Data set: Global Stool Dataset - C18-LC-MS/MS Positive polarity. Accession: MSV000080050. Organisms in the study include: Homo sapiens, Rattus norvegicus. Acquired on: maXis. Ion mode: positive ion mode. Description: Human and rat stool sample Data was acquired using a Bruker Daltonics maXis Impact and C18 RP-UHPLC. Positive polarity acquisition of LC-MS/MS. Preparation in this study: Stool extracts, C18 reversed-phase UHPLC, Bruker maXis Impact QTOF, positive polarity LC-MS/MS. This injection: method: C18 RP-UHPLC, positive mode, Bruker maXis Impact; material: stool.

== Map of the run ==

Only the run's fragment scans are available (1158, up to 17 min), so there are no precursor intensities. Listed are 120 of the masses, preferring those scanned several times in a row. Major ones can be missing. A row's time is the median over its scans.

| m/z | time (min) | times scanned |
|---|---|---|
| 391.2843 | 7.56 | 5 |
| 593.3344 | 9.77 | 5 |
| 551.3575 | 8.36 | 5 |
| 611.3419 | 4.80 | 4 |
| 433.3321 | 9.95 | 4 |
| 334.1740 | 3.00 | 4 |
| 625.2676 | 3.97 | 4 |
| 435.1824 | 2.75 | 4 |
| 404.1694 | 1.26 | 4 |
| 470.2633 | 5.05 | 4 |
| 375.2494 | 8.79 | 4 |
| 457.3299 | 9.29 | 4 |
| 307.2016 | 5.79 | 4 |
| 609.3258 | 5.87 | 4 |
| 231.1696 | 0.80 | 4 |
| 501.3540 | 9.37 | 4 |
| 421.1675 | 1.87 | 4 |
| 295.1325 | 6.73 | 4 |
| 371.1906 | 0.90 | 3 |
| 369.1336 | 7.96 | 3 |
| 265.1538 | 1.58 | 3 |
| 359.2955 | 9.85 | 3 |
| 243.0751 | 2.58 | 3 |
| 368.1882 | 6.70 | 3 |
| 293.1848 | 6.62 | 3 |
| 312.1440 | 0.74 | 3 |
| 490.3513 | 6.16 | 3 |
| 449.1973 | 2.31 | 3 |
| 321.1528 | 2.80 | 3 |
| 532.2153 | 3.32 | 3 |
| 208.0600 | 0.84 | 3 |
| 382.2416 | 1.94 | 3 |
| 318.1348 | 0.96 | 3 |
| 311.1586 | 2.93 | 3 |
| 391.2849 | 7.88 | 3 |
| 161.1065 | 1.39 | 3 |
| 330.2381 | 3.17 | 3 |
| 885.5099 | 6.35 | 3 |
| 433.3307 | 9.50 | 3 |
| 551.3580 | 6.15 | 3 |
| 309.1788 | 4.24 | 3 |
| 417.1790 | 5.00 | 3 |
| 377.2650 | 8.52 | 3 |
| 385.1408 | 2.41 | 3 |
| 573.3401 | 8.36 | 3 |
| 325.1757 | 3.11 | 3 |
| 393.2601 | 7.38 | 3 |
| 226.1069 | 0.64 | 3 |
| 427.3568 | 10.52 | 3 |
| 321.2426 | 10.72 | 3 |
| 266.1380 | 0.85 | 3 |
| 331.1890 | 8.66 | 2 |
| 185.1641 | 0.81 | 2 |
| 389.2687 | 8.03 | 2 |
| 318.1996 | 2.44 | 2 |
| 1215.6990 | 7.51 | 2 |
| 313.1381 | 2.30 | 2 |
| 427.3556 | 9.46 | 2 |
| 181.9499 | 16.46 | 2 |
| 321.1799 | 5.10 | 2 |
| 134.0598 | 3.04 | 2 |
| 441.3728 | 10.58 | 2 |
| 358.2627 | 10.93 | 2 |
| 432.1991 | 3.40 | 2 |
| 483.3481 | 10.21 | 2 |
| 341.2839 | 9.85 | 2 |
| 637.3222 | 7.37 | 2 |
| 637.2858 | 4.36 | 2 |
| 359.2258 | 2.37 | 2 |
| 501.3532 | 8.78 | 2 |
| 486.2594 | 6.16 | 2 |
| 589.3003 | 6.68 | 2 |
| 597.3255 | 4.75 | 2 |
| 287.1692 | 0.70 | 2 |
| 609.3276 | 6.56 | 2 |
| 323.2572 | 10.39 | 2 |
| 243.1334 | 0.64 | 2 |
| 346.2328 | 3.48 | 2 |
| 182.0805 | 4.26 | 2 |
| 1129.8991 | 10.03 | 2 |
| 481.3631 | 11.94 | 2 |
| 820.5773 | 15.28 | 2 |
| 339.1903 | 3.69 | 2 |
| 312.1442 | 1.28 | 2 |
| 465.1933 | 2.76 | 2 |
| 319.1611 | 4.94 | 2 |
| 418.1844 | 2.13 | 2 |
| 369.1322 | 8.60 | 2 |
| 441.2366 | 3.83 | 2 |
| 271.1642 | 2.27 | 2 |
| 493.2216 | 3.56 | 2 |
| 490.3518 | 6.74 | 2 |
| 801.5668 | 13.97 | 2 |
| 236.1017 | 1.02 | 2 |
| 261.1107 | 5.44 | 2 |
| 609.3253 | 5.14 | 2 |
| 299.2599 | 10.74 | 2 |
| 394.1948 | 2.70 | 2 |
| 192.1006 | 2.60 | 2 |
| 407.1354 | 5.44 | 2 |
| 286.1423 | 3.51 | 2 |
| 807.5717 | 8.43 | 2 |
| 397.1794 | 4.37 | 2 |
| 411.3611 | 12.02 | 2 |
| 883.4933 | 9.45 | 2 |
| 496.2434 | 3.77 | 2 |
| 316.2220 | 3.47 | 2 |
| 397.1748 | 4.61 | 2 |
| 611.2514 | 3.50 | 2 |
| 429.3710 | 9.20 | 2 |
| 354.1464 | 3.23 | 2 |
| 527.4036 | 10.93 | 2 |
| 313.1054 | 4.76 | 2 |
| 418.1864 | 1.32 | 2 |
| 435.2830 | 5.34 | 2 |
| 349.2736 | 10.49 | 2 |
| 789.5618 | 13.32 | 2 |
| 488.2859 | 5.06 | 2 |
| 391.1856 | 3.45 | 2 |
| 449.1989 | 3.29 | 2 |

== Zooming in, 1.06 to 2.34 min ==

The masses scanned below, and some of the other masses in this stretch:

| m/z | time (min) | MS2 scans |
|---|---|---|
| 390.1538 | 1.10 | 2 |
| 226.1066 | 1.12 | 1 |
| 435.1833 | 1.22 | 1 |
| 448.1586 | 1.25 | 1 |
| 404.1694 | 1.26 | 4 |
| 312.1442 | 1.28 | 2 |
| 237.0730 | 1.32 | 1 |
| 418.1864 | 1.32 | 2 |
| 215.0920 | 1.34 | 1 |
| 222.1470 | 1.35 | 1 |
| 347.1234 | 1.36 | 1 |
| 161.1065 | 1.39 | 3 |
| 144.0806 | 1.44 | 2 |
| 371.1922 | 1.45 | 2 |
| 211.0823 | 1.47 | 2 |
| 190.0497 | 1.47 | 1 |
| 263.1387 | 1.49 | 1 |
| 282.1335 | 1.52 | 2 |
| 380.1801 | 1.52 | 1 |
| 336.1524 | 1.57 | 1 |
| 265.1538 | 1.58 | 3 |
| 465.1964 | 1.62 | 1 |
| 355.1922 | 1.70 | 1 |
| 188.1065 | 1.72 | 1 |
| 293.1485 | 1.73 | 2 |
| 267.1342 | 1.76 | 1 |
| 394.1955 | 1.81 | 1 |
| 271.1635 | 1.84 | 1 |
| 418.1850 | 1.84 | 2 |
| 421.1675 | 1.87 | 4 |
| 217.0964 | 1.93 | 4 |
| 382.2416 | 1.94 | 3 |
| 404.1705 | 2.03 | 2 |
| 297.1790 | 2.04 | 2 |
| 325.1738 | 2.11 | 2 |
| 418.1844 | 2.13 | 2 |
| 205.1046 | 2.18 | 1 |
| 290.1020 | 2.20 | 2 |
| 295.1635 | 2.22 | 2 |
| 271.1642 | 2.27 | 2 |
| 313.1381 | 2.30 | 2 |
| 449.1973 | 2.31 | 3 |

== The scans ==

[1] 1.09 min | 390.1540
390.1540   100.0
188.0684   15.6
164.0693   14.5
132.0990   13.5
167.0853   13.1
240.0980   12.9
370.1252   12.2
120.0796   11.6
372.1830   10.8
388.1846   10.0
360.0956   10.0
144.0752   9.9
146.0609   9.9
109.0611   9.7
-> Tentative composition C20H24NO7+.

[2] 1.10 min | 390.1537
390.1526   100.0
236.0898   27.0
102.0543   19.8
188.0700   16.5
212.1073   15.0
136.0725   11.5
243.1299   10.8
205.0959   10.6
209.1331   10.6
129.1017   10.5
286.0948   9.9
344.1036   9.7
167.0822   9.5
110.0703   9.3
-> By mass alone: 102.0543 C4H8NO2+. No confident formula. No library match.

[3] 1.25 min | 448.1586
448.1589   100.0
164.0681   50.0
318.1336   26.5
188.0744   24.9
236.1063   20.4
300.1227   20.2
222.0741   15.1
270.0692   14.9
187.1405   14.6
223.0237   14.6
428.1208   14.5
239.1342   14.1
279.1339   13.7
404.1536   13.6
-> No confident formula. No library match.

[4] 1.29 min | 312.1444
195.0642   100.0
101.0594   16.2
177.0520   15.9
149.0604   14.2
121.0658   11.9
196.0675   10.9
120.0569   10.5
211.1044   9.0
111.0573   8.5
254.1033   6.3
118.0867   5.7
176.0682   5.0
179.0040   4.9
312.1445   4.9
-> Tentative composition C15H22NO6+.
Peak formulas, by exact mass:
101.0594: C5H9O2+
118.0867: C5H12NO2+ (loss of C10H10O4)
149.0604: C9H9O2+ (loss of C6H13NO4)
195.0642: C10H11O4+ (loss of C5H11NO2)
254.1033: C12H16NO5+ (loss of C3H6O)
312.1445: C15H22NO6+ (precursor)

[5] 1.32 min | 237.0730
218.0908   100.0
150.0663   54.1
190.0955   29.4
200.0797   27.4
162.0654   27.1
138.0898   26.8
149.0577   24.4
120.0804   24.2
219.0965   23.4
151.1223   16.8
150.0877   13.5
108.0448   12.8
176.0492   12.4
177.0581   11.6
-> No confident formula. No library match.

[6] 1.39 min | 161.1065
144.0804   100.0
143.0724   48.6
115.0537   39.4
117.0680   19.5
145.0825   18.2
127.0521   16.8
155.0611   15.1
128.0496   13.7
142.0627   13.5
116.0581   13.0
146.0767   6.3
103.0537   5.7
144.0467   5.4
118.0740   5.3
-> [M+H]+ of C10H12N2, probably Tryptamine, NCCc1c[nH]c2ccccc12. Likely class: Indoles and derivatives.
Possible structures for C10H12N2 [M+H]+ (probability):
0.81 Tryptamine, NCCc1c[nH]c2ccccc12
0.19 not listed
Peak formulas, by exact mass:
103.0537: C8H7+ (loss of C2H6N2)
115.0537: C9H7+ (loss of CH6N2)
144.0804: C10H10N+ (loss of NH3)

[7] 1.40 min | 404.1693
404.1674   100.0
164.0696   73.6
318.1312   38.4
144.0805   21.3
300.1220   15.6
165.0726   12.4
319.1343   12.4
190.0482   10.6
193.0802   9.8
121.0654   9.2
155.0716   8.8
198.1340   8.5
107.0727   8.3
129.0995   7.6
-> By mass alone: 144.0805 C10H10N+, 121.0654 C8H9O+. No confident formula. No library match.

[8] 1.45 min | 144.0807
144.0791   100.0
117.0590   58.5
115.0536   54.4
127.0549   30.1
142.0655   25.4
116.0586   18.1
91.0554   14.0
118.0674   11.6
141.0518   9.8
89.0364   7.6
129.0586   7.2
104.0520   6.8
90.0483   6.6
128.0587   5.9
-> Appears at about the same time as scan 6, and together they fit one molecule, C10H12N2, as [M+H]+ there and [M+H-NH3]+ here. That would make the ion C10H10N+.

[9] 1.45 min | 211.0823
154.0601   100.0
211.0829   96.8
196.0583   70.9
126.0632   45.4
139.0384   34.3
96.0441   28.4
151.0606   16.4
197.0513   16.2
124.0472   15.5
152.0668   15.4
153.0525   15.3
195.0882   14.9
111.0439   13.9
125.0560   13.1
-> [M+H]+ of C8H10N4O3; best candidate, uncertain: 1,3,7-trimethyluric acid, Cn1c(=O)c2c(nc(O)n2C)n(C)c1=O. Likely class: Imidazopyrimidines.
Possible structures for C8H10N4O3 [M+H]+ (probability):
0.56 1,3,7-trimethyluric acid, Cn1c(=O)c2c(nc(O)n2C)n(C)c1=O
0.08 1,7,9-trimethyl-3H-purine-2,6,8-trione, Cn1c(=O)[nH]c2c(c1=O)n(C)c(=O)n2C
0.07 1,3,9-trimethyluric acid, Cn1c(=O)c2[nH]c(=O)n(C)c2n(C)c1=O
0.29 not listed
Peak formulas, by exact mass:
96.0441: C5H6NO+ (loss of C3H5N3O2)
111.0439: C6H7O2+ (loss of C2H4N4O)
151.0606: C6H7N4O+ (loss of C2H4O2)
154.0601: C6H8N3O2+ (loss of C2H3NO)
211.0829: C8H11N4O3+ (precursor)

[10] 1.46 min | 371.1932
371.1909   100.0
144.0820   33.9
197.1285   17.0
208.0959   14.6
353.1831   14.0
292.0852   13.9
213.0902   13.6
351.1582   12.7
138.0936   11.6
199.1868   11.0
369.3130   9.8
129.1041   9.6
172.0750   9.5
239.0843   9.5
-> Losses from the precursor: H2O to 353.1831. No confident formula. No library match.

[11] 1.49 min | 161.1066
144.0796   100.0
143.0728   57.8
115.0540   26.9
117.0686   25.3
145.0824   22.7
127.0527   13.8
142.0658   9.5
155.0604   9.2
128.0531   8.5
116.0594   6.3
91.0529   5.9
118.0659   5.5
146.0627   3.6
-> [M+H]+ of C10H12N2, probably Tryptamine, NCCc1c[nH]c2ccccc12. Likely class: Indoles and derivatives.
Possible structures for C10H12N2 [M+H]+ (probability):
0.83 Tryptamine, NCCc1c[nH]c2ccccc12
0.17 not listed
Peak formulas, by exact mass:
91.0529: C7H7+ (loss of C3H6N2)
115.0540: C9H7+ (loss of CH6N2)
117.0686: C9H9+ (loss of CH4N2)
118.0659: C8H8N+ (loss of C2H5N)
144.0796: C10H10N+ (loss of NH3)

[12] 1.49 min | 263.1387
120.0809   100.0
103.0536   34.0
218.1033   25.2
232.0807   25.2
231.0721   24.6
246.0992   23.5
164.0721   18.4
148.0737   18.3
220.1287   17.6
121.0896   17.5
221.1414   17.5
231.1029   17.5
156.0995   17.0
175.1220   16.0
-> Tentative composition C14H19N2O3+. This scan alone may not settle the call. Some main peaks are unassigned, so the spectrum may be mixed.

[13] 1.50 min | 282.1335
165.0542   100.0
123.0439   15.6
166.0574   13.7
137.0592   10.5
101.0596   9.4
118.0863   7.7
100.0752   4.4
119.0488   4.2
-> Composition C14H20NO5+; not identified further.
Peak formulas, by exact mass:
100.0752: C5H10NO+ (loss of C9H10O4)
101.0596: C5H9O2+ (loss of C9H11NO3)
118.0863: C5H12NO2+ (loss of C9H8O3)
119.0488: C8H7O+ (loss of C6H13NO4)
123.0439: C7H7O2+ (loss of C7H13NO3)
137.0592: C8H9O2+ (loss of C6H11NO3)
165.0542: C9H9O3+ (loss of C5H11NO2)

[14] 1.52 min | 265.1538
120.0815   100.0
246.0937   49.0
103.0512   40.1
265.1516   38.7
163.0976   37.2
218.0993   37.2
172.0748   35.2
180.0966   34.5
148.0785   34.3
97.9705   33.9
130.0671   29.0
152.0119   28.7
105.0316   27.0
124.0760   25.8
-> C14H21N2O3+; most likely C14H20N2O3 as [M+H]+. No structure assigned.

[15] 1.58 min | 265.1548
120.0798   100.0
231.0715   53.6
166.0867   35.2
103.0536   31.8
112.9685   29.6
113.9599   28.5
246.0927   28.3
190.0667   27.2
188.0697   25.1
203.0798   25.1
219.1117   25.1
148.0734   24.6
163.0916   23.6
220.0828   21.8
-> Composition C14H21N2O3+; not identified further. This scan alone may not settle the call. Some main peaks are unassigned, so the spectrum may be mixed.

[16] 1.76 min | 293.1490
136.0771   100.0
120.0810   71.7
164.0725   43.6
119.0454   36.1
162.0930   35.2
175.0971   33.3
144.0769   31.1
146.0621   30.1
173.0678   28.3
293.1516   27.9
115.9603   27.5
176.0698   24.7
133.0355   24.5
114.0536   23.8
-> Composition C15H21N2O4+; not identified further. This scan alone may not settle the call.

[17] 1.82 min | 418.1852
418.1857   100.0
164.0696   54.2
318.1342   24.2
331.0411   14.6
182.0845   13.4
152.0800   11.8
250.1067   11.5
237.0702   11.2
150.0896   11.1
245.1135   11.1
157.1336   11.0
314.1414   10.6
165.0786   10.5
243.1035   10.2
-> By mass alone: 157.1336 C8H17N2O+. No confident formula. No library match.

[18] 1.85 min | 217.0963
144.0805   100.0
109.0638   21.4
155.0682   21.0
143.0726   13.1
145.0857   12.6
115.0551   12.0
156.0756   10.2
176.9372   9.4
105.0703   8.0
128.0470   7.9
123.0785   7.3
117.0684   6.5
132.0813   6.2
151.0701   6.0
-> C12H13N2O2+; most likely C12H12N2O2 as [M+H]+. No structure assigned. Likely class: Indoles and derivatives.
Peak formulas, by exact mass:
105.0703: C8H9+ (loss of C4H4N2O2)
109.0638: C7H9O+ (loss of C5H4N2O)
115.0551: C9H7+ (loss of C3H6N2O2)
117.0684: C9H9+ (loss of C3H4N2O2)
132.0813: C9H10N+ (loss of C3H3NO2)
144.0805: C10H10N+ (loss of C2H3NO2)

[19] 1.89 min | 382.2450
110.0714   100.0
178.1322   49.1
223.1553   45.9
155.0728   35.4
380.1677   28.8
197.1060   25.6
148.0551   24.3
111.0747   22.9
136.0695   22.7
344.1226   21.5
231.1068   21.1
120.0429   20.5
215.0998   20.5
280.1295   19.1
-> Tentative composition C18H32N5O4+. This scan alone may not settle the call.
Possible structures for C18H31N5O4 [M+H]+ (probability):
0.15 CC(C)CC(NC(=O)C(CC(C)C)NC(=O)C(N)Cc1cnc[nH]1)C(=O)O
0.08 CC(C)CC(N)C(=O)NC(Cc1cnc[nH]1)C(=O)NC(CC(C)C)C(=O)O
0.06 CCC(C)C(NC(=O)C(NC(=O)C(N)Cc1cnc[nH]1)C(C)CC)C(=O)O
0.05 CCC(C)C(NC(=O)C(N)Cc1cnc[nH]1)C(=O)NC(CC(C)C)C(=O)O
0.03 CCC(C)C(NC(=O)C(Cc1cnc[nH]1)NC(=O)C(N)CC(C)C)C(=O)O
0.63 not listed
Peak formulas, by exact mass:
110.0714: C5H8N3+
178.1322: C10H16N3+
197.1060: C13H13N2+
223.1553: C11H19N4O+ (loss of C7H13NO3)
231.1068: C8H15N4O4+ (loss of C10H17N)
280.1295: C13H18N3O4+ (loss of C5H14N2)

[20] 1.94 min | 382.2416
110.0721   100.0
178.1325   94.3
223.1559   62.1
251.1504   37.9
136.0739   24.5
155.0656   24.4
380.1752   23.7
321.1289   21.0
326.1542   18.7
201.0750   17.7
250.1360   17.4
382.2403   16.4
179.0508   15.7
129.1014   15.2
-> Tentative composition C18H32N5O4+. This scan alone may not settle the call.
Possible structures for C18H31N5O4 [M+H]+ (probability):
0.08 CCC(C)C(NC(=O)C(NC(=O)C(N)Cc1cnc[nH]1)C(C)CC)C(=O)O
0.07 CC(C)CC(NC(=O)C(CC(C)C)NC(=O)C(N)Cc1cnc[nH]1)C(=O)O
0.06 CC(C)CC(N)C(=O)NC(Cc1cnc[nH]1)C(=O)NC(CC(C)C)C(=O)O
0.06 CCC(C)C(NC(=O)C(N)Cc1cnc[nH]1)C(=O)NC(CC(C)C)C(=O)O
0.05 CCC(C)C(NC(=O)C(Cc1cnc[nH]1)NC(=O)C(N)CC(C)C)C(=O)O
0.68 not listed
Peak formulas, by exact mass:
129.1014: C6H13N2O+
178.1325: C10H16N3+
201.0750: C10H9N4O+
382.2403: C18H32N5O4+ (precursor)

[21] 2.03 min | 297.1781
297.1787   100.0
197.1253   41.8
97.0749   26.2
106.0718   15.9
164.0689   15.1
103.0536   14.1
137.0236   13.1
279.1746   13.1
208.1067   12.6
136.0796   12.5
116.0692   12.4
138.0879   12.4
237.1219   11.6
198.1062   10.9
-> By mass alone: 116.0692 C5H10NO2+, 103.0536 C8H7+. No confident formula. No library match.

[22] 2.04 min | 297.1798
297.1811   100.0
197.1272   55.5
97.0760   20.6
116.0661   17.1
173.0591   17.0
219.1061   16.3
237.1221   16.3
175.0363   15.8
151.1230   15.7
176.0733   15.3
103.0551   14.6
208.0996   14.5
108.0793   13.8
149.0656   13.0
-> Losses from the precursor: C6H10O4 to 151.1230. By mass alone: 151.1230 C9H15N2+, 103.0551 C8H7+, 97.0760 C5H9N2+. No confident formula. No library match.

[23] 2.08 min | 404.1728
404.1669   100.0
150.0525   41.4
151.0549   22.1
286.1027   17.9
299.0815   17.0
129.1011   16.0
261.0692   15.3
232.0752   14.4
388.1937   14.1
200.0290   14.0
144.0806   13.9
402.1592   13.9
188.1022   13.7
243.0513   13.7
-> By mass alone: 144.0806 C10H10N+. No confident formula. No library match.

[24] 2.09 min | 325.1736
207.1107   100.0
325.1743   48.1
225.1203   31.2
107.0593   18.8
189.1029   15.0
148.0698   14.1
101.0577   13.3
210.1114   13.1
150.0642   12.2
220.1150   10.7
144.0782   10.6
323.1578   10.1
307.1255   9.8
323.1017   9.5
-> Tentative composition C16H25N2O5+. This scan alone may not settle the call.
Peak formulas, by exact mass:
107.0593: C6H7N2+
189.1029: C11H13N2O+ (loss of C5H12O4)
207.1107: C11H15N2O2+ (loss of C5H10O3)
210.1114: C11H16NO3+ (loss of C5H9NO2)
325.1743: C16H25N2O5+ (precursor)

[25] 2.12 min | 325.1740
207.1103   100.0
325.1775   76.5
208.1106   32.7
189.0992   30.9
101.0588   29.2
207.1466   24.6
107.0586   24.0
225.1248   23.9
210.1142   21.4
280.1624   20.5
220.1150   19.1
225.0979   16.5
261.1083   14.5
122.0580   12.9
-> Tentative composition C16H25N2O5+. This scan alone may not settle the call.
Peak formulas, by exact mass:
101.0588: C5H9O2+
107.0586: C6H7N2+
207.1103: C11H15N2O2+ (loss of C5H10O3)
207.1466: C12H19N2O+ (loss of C4H6O4)
208.1106: C15H14N+
325.1775: C16H25N2O5+ (precursor)

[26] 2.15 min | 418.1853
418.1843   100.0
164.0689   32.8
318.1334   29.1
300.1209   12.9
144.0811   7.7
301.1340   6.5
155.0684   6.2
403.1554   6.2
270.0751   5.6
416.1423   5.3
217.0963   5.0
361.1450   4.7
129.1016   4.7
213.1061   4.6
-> By mass alone: 144.0811 C10H10N+. No confident formula. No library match.

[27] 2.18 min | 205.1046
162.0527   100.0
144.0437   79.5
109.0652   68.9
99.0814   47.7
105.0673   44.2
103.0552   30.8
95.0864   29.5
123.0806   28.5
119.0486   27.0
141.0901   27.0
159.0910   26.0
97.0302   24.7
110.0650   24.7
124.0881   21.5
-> By mass alone: 95.0864 C7H11+. No confident formula. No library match.

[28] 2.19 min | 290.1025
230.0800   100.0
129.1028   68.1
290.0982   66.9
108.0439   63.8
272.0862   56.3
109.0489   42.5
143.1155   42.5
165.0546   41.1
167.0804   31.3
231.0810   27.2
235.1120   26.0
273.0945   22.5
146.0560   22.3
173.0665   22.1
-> Losses from the precursor: C2H4O2 to 230.0800. By mass alone: 129.1028 C6H13N2O+. No confident formula. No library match.

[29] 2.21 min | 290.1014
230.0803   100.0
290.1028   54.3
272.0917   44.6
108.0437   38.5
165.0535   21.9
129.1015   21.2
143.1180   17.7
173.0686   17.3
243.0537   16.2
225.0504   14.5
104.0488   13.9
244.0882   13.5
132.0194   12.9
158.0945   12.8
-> Tentative composition C15H16NO5+.
Peak formulas, by exact mass:
104.0488: C7H6N+ (loss of C8H10O5)
108.0437: C6H6NO+ (loss of C9H10O4)
158.0945: C11H12N+ (loss of C4H4O5)
165.0535: C9H9O3+ (loss of C6H7NO2)
230.0803: C13H12NO3+ (loss of C2H4O2)
272.0917: C15H14NO4+ (loss of H2O)
290.1028: C15H16NO5+ (precursor)

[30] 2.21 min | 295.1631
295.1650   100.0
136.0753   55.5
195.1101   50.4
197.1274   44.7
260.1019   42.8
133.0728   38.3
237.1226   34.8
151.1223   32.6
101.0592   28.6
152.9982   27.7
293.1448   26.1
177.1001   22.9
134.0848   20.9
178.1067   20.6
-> [M+H]+ of C15H22N2O4; a weak lead is H-Tyr-Leu-OH, CC(C)CC(NC(=O)C(N)Cc1ccc(O)cc1)C(=O)O or something close to it. This scan alone may not settle the call.
Peak formulas, by exact mass:
101.0592: C5H9O2+ (loss of C10H14N2O2)
136.0753: C8H10NO+ (loss of C7H13NO3)
151.1223: C9H15N2+ (loss of C6H8O4)
177.1001: C10H13N2O+ (loss of C5H10O3)
178.1067: C7H16NO4+ (loss of C8H7N)
197.1274: C10H17N2O2+ (loss of C5H6O2)
237.1226: C12H17N2O3+ (loss of C3H6O)
295.1650: C15H23N2O4+ (precursor)

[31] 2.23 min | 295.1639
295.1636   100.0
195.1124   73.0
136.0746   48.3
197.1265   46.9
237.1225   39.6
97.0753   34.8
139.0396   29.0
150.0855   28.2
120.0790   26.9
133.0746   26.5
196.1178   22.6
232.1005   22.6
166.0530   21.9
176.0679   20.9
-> Likely H-Tyr-Leu-OH, CC(C)CC(NC(=O)C(N)Cc1ccc(O)cc1)C(=O)O or a close isomer (C15H22N2O4, [M+H]+). Likely class: Carboxylic acids and derivatives. This scan alone may not settle the call.
Peak formulas, by exact mass:
97.0753: C5H9N2+ (loss of C10H14O4)
120.0790: C8H10N+ (loss of C7H13NO4)
133.0746: C8H9N2+ (loss of C7H14O4)
136.0746: C8H10NO+ (loss of C7H13NO3)
139.0396: C7H7O3+ (loss of C8H16N2O)
195.1124: C10H15N2O2+ (loss of C5H8O2)
197.1265: C10H17N2O2+ (loss of C5H6O2)
237.1225: C12H17N2O3+ (loss of C3H6O)
295.1636: C15H23N2O4+ (precursor)

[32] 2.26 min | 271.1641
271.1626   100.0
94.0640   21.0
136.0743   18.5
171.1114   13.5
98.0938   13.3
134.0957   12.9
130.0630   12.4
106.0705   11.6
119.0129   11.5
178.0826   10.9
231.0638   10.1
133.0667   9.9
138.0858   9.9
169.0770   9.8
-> Tentative composition C13H23N2O4+. This scan alone may not settle the call.

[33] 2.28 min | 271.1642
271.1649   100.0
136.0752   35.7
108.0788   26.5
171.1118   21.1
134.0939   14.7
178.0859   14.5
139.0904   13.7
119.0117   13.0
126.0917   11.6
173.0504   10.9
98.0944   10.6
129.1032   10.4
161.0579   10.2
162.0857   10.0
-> Tentative composition C13H23N2O4+. This scan alone may not settle the call.

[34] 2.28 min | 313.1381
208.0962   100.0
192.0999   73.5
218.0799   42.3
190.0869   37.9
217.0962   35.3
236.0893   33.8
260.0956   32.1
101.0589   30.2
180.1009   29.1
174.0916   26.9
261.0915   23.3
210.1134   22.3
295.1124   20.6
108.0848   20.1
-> Tentative composition C14H21N2O6+.
Peak formulas, by exact mass:
101.0589: C5H9O2+
174.0916: C11H12NO+ (loss of C3H9NO5)
180.1009: C10H14NO2+ (loss of C4H7NO4)
190.0869: C11H12NO2+ (loss of C3H9NO4)
192.0999: C11H14NO2+ (loss of C3H7NO4)
208.0962: C11H14NO3+ (loss of C3H7NO3)
217.0962: C12H13N2O2+
218.0799: C12H12NO3+
236.0893: C12H14NO4+ (loss of C2H7NO2)

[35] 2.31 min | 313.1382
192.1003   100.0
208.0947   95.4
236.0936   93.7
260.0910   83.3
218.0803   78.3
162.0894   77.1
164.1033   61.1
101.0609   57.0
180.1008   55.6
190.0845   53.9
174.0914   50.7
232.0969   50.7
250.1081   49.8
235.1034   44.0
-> Tentative composition C14H21N2O6+. This scan alone may not settle the call.
Peak formulas, by exact mass:
162.0894: C10H12NO+ (loss of C4H9NO5)
174.0914: C11H12NO+ (loss of C3H9NO5)
180.1008: C10H14NO2+ (loss of C4H7NO4)
190.0845: C11H12NO2+ (loss of C3H9NO4)
192.1003: C11H14NO2+ (loss of C3H7NO4)
208.0947: C11H14NO3+ (loss of C3H7NO3)
218.0803: C12H12NO3+
232.0969: C13H14NO3+
250.1081: C13H16NO4+ (loss of CH5NO2)
260.0910: C14H14NO4+ (loss of 2 H2O + NH3)

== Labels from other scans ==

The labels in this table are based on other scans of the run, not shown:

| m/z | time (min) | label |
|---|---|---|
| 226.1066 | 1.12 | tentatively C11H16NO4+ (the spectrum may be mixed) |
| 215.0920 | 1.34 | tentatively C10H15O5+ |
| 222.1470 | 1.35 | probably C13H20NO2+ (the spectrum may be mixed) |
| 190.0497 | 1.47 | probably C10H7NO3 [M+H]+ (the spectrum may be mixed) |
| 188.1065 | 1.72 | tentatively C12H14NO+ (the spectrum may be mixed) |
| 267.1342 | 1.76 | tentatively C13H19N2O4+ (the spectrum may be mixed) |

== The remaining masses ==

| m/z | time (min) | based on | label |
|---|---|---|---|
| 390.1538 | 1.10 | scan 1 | tentatively C20H24NO7+ |
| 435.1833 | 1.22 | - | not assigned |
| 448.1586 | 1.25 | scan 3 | not assigned |
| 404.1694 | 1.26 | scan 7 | not assigned |
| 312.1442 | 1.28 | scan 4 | tentatively C15H22NO6+ |
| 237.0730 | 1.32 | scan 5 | not assigned |
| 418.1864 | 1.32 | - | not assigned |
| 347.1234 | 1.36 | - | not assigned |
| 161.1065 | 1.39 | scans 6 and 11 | likely Tryptamine, C10H12N2 [M+H]+ |
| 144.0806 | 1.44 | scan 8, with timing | probably [M+H-NH3]+ of the molecule that gives 161.1065 (likely Tryptamine) |
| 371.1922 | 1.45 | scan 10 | not assigned |
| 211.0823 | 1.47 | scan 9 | tentatively 1,3,7-trimethyluric acid, C8H10N4O3 [M+H]+ |
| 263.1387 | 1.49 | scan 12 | tentatively C14H19N2O3+ (the spectrum may be mixed) |
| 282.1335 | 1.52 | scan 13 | C14H20NO5+ |
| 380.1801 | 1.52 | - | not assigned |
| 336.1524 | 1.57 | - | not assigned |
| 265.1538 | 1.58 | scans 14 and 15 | probably C14H20N2O3 [M+H]+ |
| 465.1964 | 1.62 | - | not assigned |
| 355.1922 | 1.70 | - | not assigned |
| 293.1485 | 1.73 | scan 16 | probably C15H21N2O4+ |
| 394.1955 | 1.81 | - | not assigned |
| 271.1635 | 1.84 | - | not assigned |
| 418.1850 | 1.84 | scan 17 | not assigned |
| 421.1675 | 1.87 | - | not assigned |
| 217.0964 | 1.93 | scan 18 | probably C12H12N2O2 [M+H]+ |
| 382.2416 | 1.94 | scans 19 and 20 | tentatively C18H32N5O4+ |
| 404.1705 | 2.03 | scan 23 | not assigned |
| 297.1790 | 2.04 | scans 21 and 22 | not assigned |
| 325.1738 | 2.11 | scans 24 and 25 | tentatively C16H25N2O5+ |
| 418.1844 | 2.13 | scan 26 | not assigned |
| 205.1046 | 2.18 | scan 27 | not assigned |
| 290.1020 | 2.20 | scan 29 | tentatively C15H16NO5+ |
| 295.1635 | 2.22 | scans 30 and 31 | likely H-Tyr-Leu-OH or an isomer, C15H22N2O4 [M+H]+ |
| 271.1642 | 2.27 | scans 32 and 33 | tentatively C13H23N2O4+ |
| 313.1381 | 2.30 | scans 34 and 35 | tentatively C14H21N2O6+ |
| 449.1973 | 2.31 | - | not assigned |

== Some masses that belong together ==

- At 1.39 min, 2 masses probably come from one molecule, likely Tryptamine (C10H12N2): 161.1065 [M+H]+ and 144.0806 [M+H-NH3]+.